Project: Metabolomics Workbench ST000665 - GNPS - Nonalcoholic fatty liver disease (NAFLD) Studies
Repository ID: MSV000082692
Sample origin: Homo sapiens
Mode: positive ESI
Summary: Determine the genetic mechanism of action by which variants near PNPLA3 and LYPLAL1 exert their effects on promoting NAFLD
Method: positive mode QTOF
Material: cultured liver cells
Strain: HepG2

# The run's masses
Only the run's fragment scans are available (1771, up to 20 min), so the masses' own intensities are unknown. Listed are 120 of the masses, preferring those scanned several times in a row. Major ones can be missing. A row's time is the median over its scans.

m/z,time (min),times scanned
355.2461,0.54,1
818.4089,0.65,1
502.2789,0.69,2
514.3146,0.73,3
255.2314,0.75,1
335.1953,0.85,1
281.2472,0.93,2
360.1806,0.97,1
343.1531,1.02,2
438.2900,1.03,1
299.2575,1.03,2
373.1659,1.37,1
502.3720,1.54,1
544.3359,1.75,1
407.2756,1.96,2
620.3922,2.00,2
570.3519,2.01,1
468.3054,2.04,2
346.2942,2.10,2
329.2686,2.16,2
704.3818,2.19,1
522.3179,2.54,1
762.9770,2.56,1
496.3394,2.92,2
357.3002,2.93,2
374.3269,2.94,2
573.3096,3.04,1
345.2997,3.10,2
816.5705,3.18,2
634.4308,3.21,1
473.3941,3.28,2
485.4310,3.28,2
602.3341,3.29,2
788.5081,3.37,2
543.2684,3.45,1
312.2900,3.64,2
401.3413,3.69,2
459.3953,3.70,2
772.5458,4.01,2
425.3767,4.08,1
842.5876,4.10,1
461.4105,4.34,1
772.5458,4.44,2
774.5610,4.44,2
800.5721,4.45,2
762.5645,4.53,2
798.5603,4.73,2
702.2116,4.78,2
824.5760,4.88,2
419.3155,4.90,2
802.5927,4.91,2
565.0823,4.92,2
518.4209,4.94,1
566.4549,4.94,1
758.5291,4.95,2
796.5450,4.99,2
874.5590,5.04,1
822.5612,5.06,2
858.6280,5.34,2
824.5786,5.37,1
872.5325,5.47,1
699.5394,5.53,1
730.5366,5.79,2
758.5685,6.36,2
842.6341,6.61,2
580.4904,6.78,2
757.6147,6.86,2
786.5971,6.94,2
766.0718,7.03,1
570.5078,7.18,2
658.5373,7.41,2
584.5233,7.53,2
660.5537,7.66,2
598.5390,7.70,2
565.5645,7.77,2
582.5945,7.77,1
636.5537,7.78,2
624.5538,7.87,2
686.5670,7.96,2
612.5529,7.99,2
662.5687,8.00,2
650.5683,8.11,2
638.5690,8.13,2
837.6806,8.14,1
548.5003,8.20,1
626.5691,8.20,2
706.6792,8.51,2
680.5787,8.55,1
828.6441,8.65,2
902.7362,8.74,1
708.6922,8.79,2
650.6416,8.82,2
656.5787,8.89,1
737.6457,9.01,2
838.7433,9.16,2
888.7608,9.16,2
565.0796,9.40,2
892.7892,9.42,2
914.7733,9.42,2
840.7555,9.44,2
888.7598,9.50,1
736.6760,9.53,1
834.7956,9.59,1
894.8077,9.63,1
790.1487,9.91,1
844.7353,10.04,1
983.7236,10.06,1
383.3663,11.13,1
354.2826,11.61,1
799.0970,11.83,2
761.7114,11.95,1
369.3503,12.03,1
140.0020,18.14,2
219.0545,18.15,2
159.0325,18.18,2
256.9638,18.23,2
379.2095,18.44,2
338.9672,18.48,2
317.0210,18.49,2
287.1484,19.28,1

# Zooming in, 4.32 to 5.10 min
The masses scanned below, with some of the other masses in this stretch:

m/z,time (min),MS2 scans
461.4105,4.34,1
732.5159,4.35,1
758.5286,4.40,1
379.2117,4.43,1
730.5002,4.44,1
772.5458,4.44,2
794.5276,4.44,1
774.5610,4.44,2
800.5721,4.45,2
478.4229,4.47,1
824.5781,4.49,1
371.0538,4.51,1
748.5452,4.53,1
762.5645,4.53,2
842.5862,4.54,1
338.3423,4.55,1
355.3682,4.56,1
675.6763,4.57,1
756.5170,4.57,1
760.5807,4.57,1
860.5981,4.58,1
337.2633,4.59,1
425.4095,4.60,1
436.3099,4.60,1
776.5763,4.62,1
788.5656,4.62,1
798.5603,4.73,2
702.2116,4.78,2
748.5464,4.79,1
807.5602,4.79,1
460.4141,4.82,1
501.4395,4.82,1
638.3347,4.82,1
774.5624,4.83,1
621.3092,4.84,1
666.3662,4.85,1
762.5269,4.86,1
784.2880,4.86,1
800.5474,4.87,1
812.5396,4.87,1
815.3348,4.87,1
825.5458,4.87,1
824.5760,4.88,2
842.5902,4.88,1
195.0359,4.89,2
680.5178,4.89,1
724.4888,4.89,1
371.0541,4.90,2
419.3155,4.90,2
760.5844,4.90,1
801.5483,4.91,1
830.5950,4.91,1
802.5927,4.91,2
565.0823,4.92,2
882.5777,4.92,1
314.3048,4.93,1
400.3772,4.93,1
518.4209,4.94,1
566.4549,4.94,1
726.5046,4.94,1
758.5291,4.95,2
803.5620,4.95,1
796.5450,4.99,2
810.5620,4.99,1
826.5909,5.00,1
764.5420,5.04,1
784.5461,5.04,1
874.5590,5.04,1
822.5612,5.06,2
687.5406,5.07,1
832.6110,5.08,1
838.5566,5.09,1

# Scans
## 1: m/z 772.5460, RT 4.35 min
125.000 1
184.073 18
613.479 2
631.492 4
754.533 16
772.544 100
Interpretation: Tentatively the lipid PC 34:3;O (C42H78NO9P, [M+H]+). This ion alone may not settle the call.
Peak formulas, by exact mass: 184.073: C5H15NO4P+ | 631.492: C39H67O6+ | 754.533: C42H77NO8P+ | 772.544: C42H79NO9P+ (precursor)

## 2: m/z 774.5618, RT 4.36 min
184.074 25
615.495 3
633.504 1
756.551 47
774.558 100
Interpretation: Probably PC 34:2;O, C42H80NO9P, as [M+H]+.
Peak formulas, by exact mass: 184.074: C5H15NO4P+ | 756.551: C42H79NO8P+ | 774.558: C42H81NO9P+ (precursor)

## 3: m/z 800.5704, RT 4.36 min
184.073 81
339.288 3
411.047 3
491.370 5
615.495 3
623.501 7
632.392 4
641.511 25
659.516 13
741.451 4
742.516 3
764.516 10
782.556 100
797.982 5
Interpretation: Best ion formula, uncertain: C44H83NO9P+.
Peak formulas, by exact mass: 184.073: C5H15NO4P+

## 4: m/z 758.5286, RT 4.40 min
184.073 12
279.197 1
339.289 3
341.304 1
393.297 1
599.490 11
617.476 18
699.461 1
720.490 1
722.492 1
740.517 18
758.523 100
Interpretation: Ranked ion formulas (unconfirmed): C43H72N3O8+, score 0.33.

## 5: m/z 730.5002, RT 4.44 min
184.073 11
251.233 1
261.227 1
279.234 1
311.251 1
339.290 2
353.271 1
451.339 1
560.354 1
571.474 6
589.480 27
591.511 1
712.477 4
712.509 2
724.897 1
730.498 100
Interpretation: Ion formula C39H73NO9P+; adduct and structure open. Class: Glycerophospholipids.
Peak formulas, by exact mass: 184.073: C5H15NO4P+ | 279.234: C18H31O2+ | 339.290: C21H39O3+ | 571.474: C37H63O4+ | 589.480: C37H65O5+ | 730.498: C39H73NO9P+ (precursor)

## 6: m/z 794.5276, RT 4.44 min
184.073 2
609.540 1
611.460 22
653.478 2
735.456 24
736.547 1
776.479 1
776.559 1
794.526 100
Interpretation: Appears at about the same time as scan 1, and together they fit one molecule, C42H78NO9P, as [M+H]+ there and [M+Na]+ here. Probably PC 34:3;O, C42H78NO9P, as [M+Na]+.
Peak formulas, by exact mass: 735.456: C39H69NaO9P+ | 794.526: C42H78NNaO9P+ (precursor)

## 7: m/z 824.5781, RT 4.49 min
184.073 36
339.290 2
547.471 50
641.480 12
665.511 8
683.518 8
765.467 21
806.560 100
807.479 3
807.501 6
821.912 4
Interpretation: Best ion formula, uncertain: C46H83NO9P+.

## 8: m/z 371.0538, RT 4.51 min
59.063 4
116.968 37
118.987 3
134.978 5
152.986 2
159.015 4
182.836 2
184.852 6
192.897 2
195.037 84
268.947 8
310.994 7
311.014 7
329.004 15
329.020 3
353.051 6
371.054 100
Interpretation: Likely metal adduct ion. This scan alone may not settle the call.

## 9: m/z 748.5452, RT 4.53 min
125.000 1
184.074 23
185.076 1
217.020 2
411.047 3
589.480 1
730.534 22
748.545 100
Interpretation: Best ion formula, uncertain: C40H79NO9P+.
Peak formulas, by exact mass: 184.074: C5H15NO4P+ | 730.534: C40H77NO8P+ | 748.545: C40H79NO9P+ (precursor)

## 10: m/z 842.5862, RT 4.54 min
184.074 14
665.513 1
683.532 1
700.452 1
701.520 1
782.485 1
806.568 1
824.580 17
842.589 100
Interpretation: Best ion formula, uncertain: C46H85NO10P+. This ion alone may not settle the call.
Peak formulas, by exact mass: 184.074: C5H15NO4P+ | 700.452: C37H67NO9P+ | 806.568: C46H81NO8P+ | 824.580: C46H83NO9P+ | 842.589: C46H85NO10P+ (precursor)

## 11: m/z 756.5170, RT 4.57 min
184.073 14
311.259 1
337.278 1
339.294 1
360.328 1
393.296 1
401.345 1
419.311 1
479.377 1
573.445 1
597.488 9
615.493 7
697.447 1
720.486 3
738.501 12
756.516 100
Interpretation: Best ion formula, uncertain: C41H75NO9P+.
Peak formulas, by exact mass: 184.073: C5H15NO4P+ | 311.259: C19H35O3+ | 360.328: C24H42NO+ | 479.377: C29H51O5+ | 573.445: C36H62O3P+ | 615.493: C39H68O3P+ | 697.447: C38H66O9P+ | 756.516: C41H75NO9P+ (precursor)

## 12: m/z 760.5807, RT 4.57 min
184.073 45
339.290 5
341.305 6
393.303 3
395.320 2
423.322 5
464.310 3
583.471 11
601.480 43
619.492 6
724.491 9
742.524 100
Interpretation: Ion formula C42H83NO8P+; adduct and structure open.

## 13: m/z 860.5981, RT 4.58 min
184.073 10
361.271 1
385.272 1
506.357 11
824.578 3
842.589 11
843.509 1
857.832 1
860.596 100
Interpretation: Best ion formula, uncertain: C46H87NO11P+.
Chance of each structure for C46H87NO11P [M+H]+: 9% CCCCCCCCCCCCCCCCCC(=O)OCC(COP(=O)(O)OCC[N+](C)(C)C)OC(=O)CCCCCCC1C(O)CC(=O)C1C=CC(O)CCCCC | 4% CCCCCCCCCCCCCCCCCC(=O)OC(COC(=O)CCCCCCC1C(O)CC(=O)C1C=CC(O)CCCCC)COP(=O)(O)OCC[N+](C)(C)C | 87% none of these
Peak formulas, by exact mass: 184.073: C5H15NO4P+ | 824.578: C46H83NO9P+ | 842.589: C46H85NO10P+ | 860.596: C46H87NO11P+ (precursor)

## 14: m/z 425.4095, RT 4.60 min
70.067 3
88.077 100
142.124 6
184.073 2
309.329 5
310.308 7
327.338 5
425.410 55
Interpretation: Likely formula C26H52N2O2 ([M+H]+, ion C26H53N2O2+). This scan alone may not settle the call.
Chance of each structure for C26H52N2O2 [M+H]+: 14% CCCCCCCCCCCCCCCC(=O)NCCNC(=O)CCCCCCC (in silico) | 86% none of these
Peak formulas, by exact mass: 88.077: C4H10NO+ | 309.329: C20H41N2+ | 327.338: C20H43N2O+ | 425.410: C26H53N2O2+ (precursor)

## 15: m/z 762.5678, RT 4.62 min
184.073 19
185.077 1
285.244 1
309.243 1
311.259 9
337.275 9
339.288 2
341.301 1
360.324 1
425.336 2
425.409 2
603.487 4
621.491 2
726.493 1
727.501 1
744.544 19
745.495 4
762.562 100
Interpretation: Tentatively the lipid PS O-35:1 (C41H80NO9P, [M+H]+). This scan alone may not settle the call.
Peak formulas, by exact mass: 184.073: C5H15NO4P+ | 309.243: C19H33O3+ | 311.259: C19H35O3+ | 337.275: C21H37O3+ | 339.288: C21H39O3+ | 762.562: C41H81NO9P+ (precursor)

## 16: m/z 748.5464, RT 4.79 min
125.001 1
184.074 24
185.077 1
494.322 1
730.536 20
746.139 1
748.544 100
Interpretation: Best ion formula, uncertain: C40H79NO9P+.
Peak formulas, by exact mass: 184.074: C5H15NO4P+ | 730.536: C40H77NO8P+ | 748.544: C40H79NO9P+ (precursor)

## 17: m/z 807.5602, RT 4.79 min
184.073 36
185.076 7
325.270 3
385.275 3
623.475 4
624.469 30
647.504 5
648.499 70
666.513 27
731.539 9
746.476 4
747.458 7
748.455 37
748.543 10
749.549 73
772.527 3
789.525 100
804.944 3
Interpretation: Best ion formula, uncertain: C45H80N2O8P+.
Peak formulas, by exact mass: 184.073: C5H15NO4P+ | 749.549: C44H78O7P+

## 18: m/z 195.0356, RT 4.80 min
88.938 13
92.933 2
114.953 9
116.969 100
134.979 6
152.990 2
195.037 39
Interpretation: Likely inorganic or metal-containing ion.

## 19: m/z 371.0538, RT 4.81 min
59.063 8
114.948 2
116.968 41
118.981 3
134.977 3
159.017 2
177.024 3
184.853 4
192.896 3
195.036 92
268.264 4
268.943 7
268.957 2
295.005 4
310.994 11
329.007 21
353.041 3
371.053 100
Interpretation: Likely metal adduct ion.

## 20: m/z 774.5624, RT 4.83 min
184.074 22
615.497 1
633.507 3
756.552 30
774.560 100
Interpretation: Probably PC 34:2;O, C42H80NO9P, as [M+H]+.
Peak formulas, by exact mass: 184.074: C5H15NO4P+ | 615.497: C39H67O5+ | 756.552: C42H79NO8P+ | 774.560: C42H81NO9P+ (precursor)

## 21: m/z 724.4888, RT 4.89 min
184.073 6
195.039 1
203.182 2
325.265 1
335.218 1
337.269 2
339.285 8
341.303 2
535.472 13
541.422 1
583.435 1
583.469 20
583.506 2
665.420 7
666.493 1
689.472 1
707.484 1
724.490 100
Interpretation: Best ion formula, uncertain: C40H71NO8P+. This scan alone may not settle the call.
Peak formulas, by exact mass: 184.073: C5H15NO4P+ | 341.303: C21H41O3+ | 535.472: C34H63O4+ | 665.420: C37H62O8P+ | 724.490: C40H71NO8P+ (precursor)

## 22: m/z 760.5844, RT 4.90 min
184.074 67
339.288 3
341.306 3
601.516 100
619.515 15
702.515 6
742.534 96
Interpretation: phosphatidylcholine; PC 34:1; C42H82NO8P; [M+H]+.
Peak formulas, by exact mass: 184.074: C5H15NO4P+

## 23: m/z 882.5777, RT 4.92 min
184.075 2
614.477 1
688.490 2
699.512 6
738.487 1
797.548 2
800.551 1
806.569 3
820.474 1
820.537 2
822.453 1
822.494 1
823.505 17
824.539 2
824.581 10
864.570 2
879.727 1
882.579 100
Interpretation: Best ion formula, uncertain: C46H86NNaO11P+.
Chance of each structure for C46H86NO11P [M+Na]+: 13% CCCCCCCCCCCCCCCCCC(=O)OCC(COP(=O)([O-])OCC[N+](C)(C)C)OC(=O)CCCC=CCC1C(O)CC(O)C1C=CC(O)CCCCC | 87% none of these
Peak formulas, by exact mass: 184.075: C12H10NO+ | 738.487: C35H74NNaO11P+ | 800.551: C43H79NO10P+ | 823.505: C43H77NaO11P+ | 864.570: C46H84NNaO10P+ | 882.579: C46H86NNaO11P+ (precursor)

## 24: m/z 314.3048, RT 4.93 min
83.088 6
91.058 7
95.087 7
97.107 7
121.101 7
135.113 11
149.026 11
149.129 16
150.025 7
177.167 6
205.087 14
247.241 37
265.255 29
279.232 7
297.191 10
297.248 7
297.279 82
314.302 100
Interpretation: Mass differences fit NH3 to 297.279.

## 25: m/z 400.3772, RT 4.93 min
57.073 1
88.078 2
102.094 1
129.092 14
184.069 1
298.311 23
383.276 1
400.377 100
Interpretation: Best ion formula, uncertain: C24H50NO3+.
Peak formulas, by exact mass: 129.092: C7H13O2+ | 298.311: C19H40NO+ | 400.377: C24H50NO3+ (precursor)

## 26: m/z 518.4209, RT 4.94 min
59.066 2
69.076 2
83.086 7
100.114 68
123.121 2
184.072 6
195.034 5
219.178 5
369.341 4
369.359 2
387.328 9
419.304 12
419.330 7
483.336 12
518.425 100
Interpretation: Ranked ion formulas (unconfirmed): C29H60NO4S+, score 0.21; C32H56NO4+, score 0.15. By mass alone: 100.114 C6H14N+, 83.086 C6H11+.

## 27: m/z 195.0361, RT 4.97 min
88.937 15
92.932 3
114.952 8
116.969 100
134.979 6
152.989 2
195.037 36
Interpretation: Likely inorganic or metal-containing ion.

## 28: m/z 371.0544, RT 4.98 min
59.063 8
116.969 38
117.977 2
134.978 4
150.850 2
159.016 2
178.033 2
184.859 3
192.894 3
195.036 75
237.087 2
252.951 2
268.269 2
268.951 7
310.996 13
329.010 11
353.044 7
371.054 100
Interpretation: Likely metal adduct ion.

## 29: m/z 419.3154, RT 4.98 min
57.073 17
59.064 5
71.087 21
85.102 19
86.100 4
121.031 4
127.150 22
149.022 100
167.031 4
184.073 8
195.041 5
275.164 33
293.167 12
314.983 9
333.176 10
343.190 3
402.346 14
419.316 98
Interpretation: By mass alone: 85.102 C6H13+, 71.087 C5H11+.

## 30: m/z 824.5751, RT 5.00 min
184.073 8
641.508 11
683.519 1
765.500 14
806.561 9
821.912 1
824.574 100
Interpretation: Best ion formula, uncertain: C46H83NO9P+.

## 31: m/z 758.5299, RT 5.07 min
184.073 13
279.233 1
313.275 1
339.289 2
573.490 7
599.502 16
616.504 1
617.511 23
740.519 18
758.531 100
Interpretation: Ion formula C41H77NO9P+; adduct and structure open. Class: Glycerophospholipids.
Peak formulas, by exact mass: 184.073: C5H15NO4P+ | 339.289: C21H39O3+ | 573.490: C37H65O4+ | 599.502: C39H67O4+ | 740.519: C41H75NO8P+ | 758.531: C41H77NO9P+ (precursor)

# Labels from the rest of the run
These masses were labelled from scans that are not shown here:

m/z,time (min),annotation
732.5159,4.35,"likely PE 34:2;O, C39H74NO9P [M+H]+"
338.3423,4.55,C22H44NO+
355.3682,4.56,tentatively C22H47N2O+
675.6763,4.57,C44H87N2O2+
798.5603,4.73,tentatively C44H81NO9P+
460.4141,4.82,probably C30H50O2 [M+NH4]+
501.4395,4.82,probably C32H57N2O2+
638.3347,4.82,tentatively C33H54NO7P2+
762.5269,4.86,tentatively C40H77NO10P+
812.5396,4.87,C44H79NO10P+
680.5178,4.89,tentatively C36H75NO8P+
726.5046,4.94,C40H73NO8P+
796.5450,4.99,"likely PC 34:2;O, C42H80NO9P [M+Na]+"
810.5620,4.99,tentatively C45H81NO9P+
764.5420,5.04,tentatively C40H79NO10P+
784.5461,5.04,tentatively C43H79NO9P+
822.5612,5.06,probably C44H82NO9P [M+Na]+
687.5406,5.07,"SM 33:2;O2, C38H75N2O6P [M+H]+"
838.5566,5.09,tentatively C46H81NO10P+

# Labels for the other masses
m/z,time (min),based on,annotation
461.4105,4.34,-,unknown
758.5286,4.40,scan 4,unknown
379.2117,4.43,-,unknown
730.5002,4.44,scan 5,C39H73NO9P+
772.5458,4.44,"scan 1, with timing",probably [M+H]+ of the molecule that gives 794.5276 (likely PC 34:3;O)
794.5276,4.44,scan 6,"likely PC 34:3;O, C42H78NO9P [M+Na]+"
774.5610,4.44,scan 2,"likely PC 34:2;O, C42H80NO9P [M+H]+"
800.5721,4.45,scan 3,tentatively C44H83NO9P+
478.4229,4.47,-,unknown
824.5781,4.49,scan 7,tentatively C46H83NO9P+
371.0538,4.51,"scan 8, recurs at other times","probably a metal adduct ion (perhaps background, or a peak's tail)"
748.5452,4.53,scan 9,tentatively C40H79NO9P+
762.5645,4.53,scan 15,"tentatively PS O-35:1, C41H80NO9P [M+H]+"
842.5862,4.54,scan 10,tentatively C46H85NO10P+
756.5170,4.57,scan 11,tentatively C41H75NO9P+
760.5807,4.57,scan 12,probably C42H83NO8P+
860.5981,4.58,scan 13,tentatively C46H87NO11P+
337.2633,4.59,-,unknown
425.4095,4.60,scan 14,probably C26H52N2O2 [M+H]+
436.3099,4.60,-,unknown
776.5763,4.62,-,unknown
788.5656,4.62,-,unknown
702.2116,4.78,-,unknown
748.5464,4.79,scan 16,tentatively C40H79NO9P+
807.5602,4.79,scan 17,tentatively C45H80N2O8P+
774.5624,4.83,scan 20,"likely PC 34:2;O, C42H80NO9P [M+H]+"
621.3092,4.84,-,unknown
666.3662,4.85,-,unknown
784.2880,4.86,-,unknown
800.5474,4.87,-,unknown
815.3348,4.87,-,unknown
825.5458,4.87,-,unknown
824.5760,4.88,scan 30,tentatively C46H83NO9P+
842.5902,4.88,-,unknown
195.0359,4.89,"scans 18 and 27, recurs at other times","probably an inorganic or metal-containing ion (perhaps background, or a peak's tail)"
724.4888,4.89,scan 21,tentatively C40H71NO8P+
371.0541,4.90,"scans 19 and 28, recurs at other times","probably a metal adduct ion (perhaps background, or a peak's tail)"
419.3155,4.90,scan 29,unknown
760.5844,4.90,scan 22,"PC 34:1, C42H82NO8P [M+H]+"
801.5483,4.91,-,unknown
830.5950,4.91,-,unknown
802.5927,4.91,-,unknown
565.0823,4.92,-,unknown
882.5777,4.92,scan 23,tentatively C46H86NNaO11P+
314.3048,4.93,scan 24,unknown
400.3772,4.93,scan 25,tentatively C24H50NO3+
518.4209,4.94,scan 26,unknown
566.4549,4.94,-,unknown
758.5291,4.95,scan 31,C41H77NO9P+
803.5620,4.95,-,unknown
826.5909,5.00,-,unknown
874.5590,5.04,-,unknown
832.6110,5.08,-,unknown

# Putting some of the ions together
- At 4.44 min, 2 masses probably come from one molecule, likely PC 34:3;O (C42H78NO9P): 794.5276 [M+Na]+ and 772.5458 [M+H]+.